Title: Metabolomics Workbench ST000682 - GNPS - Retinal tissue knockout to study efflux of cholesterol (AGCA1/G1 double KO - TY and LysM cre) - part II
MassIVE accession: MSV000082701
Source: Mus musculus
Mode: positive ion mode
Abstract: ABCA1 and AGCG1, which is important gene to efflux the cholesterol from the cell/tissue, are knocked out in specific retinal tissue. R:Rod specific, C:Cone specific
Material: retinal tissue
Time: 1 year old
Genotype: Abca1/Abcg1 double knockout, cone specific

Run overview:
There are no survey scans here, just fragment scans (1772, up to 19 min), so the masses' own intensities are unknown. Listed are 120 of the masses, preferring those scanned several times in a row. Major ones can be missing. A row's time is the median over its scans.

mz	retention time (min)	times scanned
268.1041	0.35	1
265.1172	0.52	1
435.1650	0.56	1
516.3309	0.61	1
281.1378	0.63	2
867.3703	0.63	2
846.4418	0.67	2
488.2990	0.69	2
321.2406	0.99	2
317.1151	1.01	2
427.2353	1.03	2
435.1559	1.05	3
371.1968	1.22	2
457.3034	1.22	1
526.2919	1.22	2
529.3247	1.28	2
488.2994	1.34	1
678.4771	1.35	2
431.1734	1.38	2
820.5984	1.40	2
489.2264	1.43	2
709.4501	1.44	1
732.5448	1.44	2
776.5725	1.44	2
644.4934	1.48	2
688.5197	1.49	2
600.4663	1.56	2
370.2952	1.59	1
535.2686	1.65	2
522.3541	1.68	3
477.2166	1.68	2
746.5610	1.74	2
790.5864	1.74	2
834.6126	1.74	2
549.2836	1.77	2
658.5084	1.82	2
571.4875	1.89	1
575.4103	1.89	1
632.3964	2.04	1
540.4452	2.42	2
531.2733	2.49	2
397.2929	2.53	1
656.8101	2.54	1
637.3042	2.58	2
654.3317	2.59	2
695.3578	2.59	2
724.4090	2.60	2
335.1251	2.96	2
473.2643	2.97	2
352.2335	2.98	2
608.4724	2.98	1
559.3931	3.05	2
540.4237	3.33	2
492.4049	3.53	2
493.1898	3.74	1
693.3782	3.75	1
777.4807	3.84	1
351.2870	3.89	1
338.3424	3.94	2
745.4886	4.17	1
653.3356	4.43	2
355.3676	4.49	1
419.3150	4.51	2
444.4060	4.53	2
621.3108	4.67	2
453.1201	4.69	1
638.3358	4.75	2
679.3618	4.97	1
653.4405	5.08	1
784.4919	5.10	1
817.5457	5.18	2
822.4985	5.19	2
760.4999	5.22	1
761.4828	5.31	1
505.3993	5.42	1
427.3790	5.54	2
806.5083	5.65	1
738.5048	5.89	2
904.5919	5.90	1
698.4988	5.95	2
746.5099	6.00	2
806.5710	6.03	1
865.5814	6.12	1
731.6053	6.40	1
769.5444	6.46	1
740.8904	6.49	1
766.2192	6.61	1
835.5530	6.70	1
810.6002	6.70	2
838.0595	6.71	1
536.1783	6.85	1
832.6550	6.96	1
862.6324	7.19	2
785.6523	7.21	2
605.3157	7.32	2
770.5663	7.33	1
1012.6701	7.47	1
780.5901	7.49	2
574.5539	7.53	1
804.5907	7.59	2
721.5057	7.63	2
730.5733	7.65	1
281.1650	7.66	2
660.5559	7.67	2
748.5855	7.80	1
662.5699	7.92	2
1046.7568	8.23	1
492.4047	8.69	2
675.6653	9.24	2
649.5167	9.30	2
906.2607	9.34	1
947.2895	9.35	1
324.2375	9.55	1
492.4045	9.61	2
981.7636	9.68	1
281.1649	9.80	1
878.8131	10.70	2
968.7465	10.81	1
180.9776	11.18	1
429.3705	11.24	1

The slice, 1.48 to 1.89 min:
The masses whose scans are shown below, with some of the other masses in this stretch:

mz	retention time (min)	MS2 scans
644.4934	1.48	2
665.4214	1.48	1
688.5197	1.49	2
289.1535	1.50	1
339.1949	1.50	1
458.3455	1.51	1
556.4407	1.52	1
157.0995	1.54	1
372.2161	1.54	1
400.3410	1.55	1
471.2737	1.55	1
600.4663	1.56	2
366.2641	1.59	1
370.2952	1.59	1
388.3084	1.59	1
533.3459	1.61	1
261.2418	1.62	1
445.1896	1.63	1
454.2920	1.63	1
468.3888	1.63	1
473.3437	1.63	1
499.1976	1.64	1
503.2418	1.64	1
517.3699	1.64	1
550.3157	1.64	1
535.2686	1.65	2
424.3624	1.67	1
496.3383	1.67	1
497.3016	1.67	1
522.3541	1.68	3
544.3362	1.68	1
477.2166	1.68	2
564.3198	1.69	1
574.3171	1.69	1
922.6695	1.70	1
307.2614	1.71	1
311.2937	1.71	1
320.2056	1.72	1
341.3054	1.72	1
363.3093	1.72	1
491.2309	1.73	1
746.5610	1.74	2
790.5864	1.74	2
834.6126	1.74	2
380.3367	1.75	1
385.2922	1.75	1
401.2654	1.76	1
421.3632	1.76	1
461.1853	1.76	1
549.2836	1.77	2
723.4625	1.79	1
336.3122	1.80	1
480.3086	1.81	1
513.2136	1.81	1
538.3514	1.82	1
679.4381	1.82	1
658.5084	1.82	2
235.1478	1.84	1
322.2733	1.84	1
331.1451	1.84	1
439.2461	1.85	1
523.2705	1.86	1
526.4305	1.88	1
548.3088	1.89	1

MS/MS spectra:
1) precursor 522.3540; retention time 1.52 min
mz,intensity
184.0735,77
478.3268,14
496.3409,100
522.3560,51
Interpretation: Composition C26H53NO7P+; not identified further. Estimated probability 1.00. Likely class: Glycerophospholipids.
Peak assignments:
184.0735 = C5H15NO4P+
496.3409 = C24H51NO7P+
522.3560 = precursor

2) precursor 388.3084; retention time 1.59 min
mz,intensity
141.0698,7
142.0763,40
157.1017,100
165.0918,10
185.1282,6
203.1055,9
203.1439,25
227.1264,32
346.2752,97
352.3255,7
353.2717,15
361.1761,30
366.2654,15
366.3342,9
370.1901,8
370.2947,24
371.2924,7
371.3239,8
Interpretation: Neutral losses: H2O + NH3 to 353.2717. Low-mass fragments fit 165.0918 C10H13O2+, 157.1017 C12H13+, 141.0698 C11H9+.

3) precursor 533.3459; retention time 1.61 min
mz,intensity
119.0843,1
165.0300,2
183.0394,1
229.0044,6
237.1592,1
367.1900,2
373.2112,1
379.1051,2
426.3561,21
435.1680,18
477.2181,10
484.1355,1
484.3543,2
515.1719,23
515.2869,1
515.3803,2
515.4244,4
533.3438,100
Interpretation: Ion formula probably C26H54KO8+. This ion alone may not settle the call.

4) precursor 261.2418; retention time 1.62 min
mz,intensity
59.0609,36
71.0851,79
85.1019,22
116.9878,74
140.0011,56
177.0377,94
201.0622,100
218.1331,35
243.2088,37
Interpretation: Ion formula probably C15H33O3+.

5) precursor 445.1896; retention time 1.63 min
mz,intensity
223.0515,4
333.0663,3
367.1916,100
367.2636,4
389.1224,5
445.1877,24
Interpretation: Formula candidates: C22H29N4O4S+ 0.19.

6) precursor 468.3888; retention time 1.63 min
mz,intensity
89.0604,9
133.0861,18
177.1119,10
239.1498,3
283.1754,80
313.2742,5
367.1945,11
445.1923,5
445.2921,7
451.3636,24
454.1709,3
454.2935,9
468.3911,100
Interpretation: Likely formula C24H50O7 ([M+NH4]+, ion C24H54NO7+). Estimated probability 0.96. Likely class: Organooxygen compounds.
Possible structures for C24H50O7 [M+NH4]+ (probability):
Hexaethylene glycol monododecyl ether, CCCCCCCCCCCCOCCOCCOCCOCCOCCOCCO, p=45%
CCCCCCCCCCC(C)OCCOCCOCCOCCOCCOCCO (in silico), p=4%
CCCCCCCC(CCCC)OCCOCCOCCOCCOCCOCCO, p=3%
other, p=48%
Peak assignments:
283.1754 = C12H27O7+
451.3636 = C24H51O7+
468.3911 = precursor

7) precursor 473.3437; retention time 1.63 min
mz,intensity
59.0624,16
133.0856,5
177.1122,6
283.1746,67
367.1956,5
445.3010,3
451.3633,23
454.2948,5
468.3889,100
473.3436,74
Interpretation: Appears at about the same time as scan 6, and together they fit one molecule, C24H50O7, as [M+NH4]+ there and [M+Na]+ here. That would make the ion C24H50NaO7+.

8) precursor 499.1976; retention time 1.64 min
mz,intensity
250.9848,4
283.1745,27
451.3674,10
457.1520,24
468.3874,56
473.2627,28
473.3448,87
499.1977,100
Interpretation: Ion formula probably C22H38NaO7P2+. This ion alone may not settle the call. Some main peaks are unassigned, so the spectrum may be mixed.

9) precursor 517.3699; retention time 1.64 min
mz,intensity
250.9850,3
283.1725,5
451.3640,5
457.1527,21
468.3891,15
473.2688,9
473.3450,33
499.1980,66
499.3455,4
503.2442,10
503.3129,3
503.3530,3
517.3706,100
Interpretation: Likely formula C26H54O8 ([M+Na]+, ion C26H54NaO8+).

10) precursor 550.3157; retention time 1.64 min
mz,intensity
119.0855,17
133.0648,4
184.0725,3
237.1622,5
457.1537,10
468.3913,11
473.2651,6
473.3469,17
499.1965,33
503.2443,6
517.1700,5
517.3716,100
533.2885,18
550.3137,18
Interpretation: Neutral losses: NH3 to 533.2885. Low-mass fragments fit 119.0855 C9H11+.

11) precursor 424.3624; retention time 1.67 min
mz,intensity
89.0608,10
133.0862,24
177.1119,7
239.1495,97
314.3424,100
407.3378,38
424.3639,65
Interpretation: Composition C22H50NO6+; not identified further. Estimated probability 0.99. Likely class: Organooxygen compounds.
Peak assignments:
239.1495 = C10H23O6+
314.3424 = C20H44NO+
407.3378 = C22H47O6+
424.3639 = precursor

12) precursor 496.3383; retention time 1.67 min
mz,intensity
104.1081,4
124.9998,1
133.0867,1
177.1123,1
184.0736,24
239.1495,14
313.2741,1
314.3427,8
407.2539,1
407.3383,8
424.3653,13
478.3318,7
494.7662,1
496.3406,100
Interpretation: [M+H]+ of LPC 16:0, C24H50NO7P (rule-based lipid annotation).
Peak assignments:
124.9998 = C2H6O4P+
184.0736 = C5H15NO4P+
313.2741 = C19H37O3+
314.3427 = C20H44NO+
478.3318 = C24H49NO6P+
496.3406 = precursor

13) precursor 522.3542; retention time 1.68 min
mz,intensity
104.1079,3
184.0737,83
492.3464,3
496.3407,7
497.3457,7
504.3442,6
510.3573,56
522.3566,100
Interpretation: Fragments are those of a lysophosphatidylcholine. Mass fits LPC 18:1, C26H52NO7P, as [M+H]+.
Peak assignments:
184.0737 = C5H15NO4P+
496.3407 = C24H51NO7P+
504.3442 = C26H51NO6P+
522.3566 = precursor

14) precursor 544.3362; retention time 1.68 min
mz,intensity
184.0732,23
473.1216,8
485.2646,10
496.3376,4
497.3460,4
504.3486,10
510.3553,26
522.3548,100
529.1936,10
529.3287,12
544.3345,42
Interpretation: Appears at about the same time as scan 13, and the two masses fit one molecule, C26H52NO7P, as [M+H]+ there and [M+Na]+ here. That would make the ion C26H52NNaO7P+.

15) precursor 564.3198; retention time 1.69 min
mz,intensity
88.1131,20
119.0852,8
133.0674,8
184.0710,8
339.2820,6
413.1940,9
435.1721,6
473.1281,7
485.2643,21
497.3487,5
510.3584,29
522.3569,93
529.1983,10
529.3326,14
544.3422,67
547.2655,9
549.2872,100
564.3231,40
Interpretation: Low-mass fragments fit 119.0852 C9H11+, 88.1131 C5H14N+.

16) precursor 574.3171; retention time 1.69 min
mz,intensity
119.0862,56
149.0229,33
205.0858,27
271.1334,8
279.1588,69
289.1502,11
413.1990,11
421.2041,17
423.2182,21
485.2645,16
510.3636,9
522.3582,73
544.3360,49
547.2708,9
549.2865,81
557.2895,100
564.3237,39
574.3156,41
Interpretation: Neutral losses: NH3 to 557.2895. Low-mass fragments fit 119.0862 C9H11+.

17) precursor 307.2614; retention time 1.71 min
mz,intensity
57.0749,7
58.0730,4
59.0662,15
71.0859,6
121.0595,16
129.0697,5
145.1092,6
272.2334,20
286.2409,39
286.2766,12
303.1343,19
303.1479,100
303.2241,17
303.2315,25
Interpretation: Low-mass fragments fit 71.0859 C5H11+.

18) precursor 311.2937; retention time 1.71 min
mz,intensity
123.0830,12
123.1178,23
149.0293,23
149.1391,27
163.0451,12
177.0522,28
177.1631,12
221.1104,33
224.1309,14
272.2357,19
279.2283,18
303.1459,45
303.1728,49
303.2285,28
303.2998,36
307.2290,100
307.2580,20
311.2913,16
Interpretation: Ion formula probably C20H39O2+. Some main peaks are unassigned, so the spectrum may be mixed.

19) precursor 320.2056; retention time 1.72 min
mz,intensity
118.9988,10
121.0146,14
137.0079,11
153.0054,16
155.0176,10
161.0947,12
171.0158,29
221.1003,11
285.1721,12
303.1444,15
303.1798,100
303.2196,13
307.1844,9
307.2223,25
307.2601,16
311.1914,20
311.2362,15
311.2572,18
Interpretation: Neutral losses: NH3 to 303.1798. Formula candidates: C15H30NO6+ 0.40.

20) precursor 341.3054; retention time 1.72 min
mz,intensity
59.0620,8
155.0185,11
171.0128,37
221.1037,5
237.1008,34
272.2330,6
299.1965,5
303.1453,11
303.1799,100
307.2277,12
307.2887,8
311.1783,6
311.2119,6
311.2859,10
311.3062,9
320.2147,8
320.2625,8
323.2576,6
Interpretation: Ion formula probably C21H41O3+. Possibly formed in the source. Some main peaks are unassigned, so the spectrum may be mixed.

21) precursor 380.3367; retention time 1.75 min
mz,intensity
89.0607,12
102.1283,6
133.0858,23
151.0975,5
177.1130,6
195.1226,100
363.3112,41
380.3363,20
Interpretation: [M+NH4]+ of C20H42O5; probably 3,6,9,12-Tetraoxatetracosan-1-ol, CCCCCCCCCCCCOCCOCCOCCOCCO or a near isomer. Estimated probability 0.79. Likely class: Organooxygen compounds.
Peak assignments:
151.0975 = C6H15O4+
195.1226 = C8H19O5+
363.3112 = C20H43O5+
380.3363 = precursor

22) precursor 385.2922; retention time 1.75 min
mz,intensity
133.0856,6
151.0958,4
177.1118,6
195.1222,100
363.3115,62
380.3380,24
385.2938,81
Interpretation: Elutes with scan 21, and together they fit one molecule, C20H42O5, as [M+NH4]+ there and [M+Na]+ here. [M+Na]+ of C20H42O5; probably 3,6,9,12-Tetraoxatetracosan-1-ol, CCCCCCCCCCCCOCCOCCOCCOCCO or a near isomer. Estimated probability 0.79. Likely class: Organooxygen compounds.
Peak assignments:
195.1222 = C8H19O5+
385.2938 = precursor

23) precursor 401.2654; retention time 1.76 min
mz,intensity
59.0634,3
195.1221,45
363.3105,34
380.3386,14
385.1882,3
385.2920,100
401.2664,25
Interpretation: Appears at about the same time as scan 21, and the two masses fit one molecule, C20H42O5, as [M+NH4]+ there and [M+K]+ here. The ion is then C20H42KO5+.

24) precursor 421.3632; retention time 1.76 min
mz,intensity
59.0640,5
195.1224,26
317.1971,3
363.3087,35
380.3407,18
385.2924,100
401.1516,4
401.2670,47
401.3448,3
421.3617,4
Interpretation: Composition C22H49N2O5+; not identified further. This ion alone may not settle the call. Some main peaks are unassigned, so the spectrum may be mixed.

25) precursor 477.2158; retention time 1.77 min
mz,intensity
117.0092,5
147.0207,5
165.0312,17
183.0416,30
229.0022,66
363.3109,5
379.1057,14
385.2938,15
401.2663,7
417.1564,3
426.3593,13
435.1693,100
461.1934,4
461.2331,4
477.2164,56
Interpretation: Ion formula probably C22H39O7P2+. Estimated probability 0.74.
Peak assignments:
147.0207 = C5H8O3P+
165.0312 = C5H10O4P+
229.0022 = C5H11O6P2+
379.1057 = C15H25O7P2+
435.1693 = C19H33O7P2+
477.2164 = precursor

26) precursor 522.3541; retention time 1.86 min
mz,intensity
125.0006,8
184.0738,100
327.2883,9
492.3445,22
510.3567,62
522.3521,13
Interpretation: Composition C26H53NO7P+; not identified further. Estimated probability 1.00. Likely class: Glycerophospholipids.
Peak assignments:
125.0006 = C2H6O4P+
184.0738 = C5H15NO4P+
327.2883 = C20H39O3+
492.3445 = C25H51NO6P+
522.3521 = precursor

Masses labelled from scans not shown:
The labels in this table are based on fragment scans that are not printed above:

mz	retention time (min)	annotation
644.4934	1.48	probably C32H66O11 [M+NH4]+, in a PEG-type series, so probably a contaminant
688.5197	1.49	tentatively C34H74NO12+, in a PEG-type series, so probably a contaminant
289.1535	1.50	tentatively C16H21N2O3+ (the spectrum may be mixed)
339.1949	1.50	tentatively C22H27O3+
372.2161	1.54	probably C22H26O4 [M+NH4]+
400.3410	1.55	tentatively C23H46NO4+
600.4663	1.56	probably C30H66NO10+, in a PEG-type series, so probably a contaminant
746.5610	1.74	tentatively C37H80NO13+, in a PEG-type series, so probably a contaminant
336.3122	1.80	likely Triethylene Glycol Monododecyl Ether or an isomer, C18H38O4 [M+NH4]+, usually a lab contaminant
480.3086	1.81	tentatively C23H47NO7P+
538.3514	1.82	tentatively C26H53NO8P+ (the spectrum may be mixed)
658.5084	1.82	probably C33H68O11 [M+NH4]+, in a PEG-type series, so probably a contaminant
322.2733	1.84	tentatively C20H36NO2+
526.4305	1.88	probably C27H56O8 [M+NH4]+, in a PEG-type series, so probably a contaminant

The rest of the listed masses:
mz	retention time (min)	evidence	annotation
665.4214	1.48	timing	probably [M+K]+ of the molecule that gives 644.4934 (C32H66O11), in a PEG-type series, so probably a contaminant
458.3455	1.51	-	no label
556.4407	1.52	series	likely a PEG-type polymer or detergent, one of a series 44.026 Da apart in neutral mass
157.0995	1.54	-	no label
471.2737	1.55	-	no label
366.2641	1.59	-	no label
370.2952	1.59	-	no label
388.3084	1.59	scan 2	no label
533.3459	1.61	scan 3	tentatively C26H54KO8+
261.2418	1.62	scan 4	tentatively C15H33O3+
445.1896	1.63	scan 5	no label
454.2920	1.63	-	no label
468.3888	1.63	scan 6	probably C24H50O7 [M+NH4]+, in a PEG-type series, so probably a contaminant
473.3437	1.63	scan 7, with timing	probably [M+Na]+ of the molecule that gives 468.3888 (C24H50O7), in a PEG-type series, so probably a contaminant
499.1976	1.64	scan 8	tentatively C22H38NaO7P2+ (the spectrum may be mixed)
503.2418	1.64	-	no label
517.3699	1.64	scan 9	probably C26H54O8 [M+Na]+
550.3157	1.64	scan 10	no label
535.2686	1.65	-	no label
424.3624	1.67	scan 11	C22H50NO6+, in a PEG-type series, so probably a contaminant
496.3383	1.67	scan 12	LPC 16:0, C24H50NO7P [M+H]+
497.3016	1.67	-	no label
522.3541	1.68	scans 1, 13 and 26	LPC 18:1, C26H52NO7P [M+H]+
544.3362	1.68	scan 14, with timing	probably [M+Na]+ of the molecule that gives 522.3541 (LPC 18:1)
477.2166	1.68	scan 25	tentatively C22H39O7P2+
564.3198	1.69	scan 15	no label
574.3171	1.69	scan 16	no label
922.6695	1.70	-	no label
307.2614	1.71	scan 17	no label
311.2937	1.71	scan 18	tentatively C20H39O2+ (the spectrum may be mixed)
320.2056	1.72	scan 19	no label
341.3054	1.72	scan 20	tentatively C21H41O3+ (the spectrum may be mixed)
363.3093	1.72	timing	probably [M+H]+ of the molecule that gives 380.3367 (likely 3,6,9,12-Tetraoxatetracosan-1-ol or an isomer), usually a lab contaminant
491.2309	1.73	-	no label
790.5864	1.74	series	likely a PEG-type polymer or detergent, one of a series 44.026 Da apart in neutral mass
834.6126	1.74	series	likely a PEG-type polymer or detergent, one of a series 44.026 Da apart in neutral mass
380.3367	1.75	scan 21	likely 3,6,9,12-Tetraoxatetracosan-1-ol or an isomer, C20H42O5 [M+NH4]+, usually a lab contaminant
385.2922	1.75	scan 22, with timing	probably [M+Na]+ of the molecule that gives 380.3367 (likely 3,6,9,12-Tetraoxatetracosan-1-ol or an isomer), usually a lab contaminant
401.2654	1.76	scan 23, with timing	probably [M+K]+ of the molecule that gives 380.3367 (likely 3,6,9,12-Tetraoxatetracosan-1-ol or an isomer), usually a lab contaminant
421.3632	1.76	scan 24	probably C22H49N2O5+ (the spectrum may be mixed)
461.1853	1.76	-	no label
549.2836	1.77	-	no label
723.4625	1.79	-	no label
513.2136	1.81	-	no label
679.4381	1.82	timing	probably [M+K]+ of the molecule that gives 658.5084 (C33H68O11), in a PEG-type series, so probably a contaminant
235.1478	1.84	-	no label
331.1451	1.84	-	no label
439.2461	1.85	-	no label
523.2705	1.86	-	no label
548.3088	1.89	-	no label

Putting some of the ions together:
- At 1.48 min, 2 masses probably come from one molecule, C32H66O11, in a PEG-type series, so probably a contaminant: 644.4934 [M+NH4]+ and 665.4214 [M+K]+.
- At 1.63 min, 2 masses probably come from one molecule, C24H50O7, in a PEG-type series, so probably a contaminant: 468.3888 [M+NH4]+ and 473.3437 [M+Na]+.
- At 1.68 min, 2 masses probably come from one molecule, LPC 18:1 (C26H52NO7P): 522.3541 [M+H]+ and 544.3362 [M+Na]+.
- At 1.75 min, 4 masses probably come from one molecule, likely 3,6,9,12-Tetraoxatetracosan-1-ol or an isomer (C20H42O5), usually a lab contaminant: 380.3367 [M+NH4]+, 363.3093 [M+H]+, 385.2922 [M+Na]+ and 401.2654 [M+K]+.
- At 1.82 min, 2 masses probably come from one molecule, C33H68O11, in a PEG-type series, so probably a contaminant: 658.5084 [M+NH4]+ and 679.4381 [M+K]+.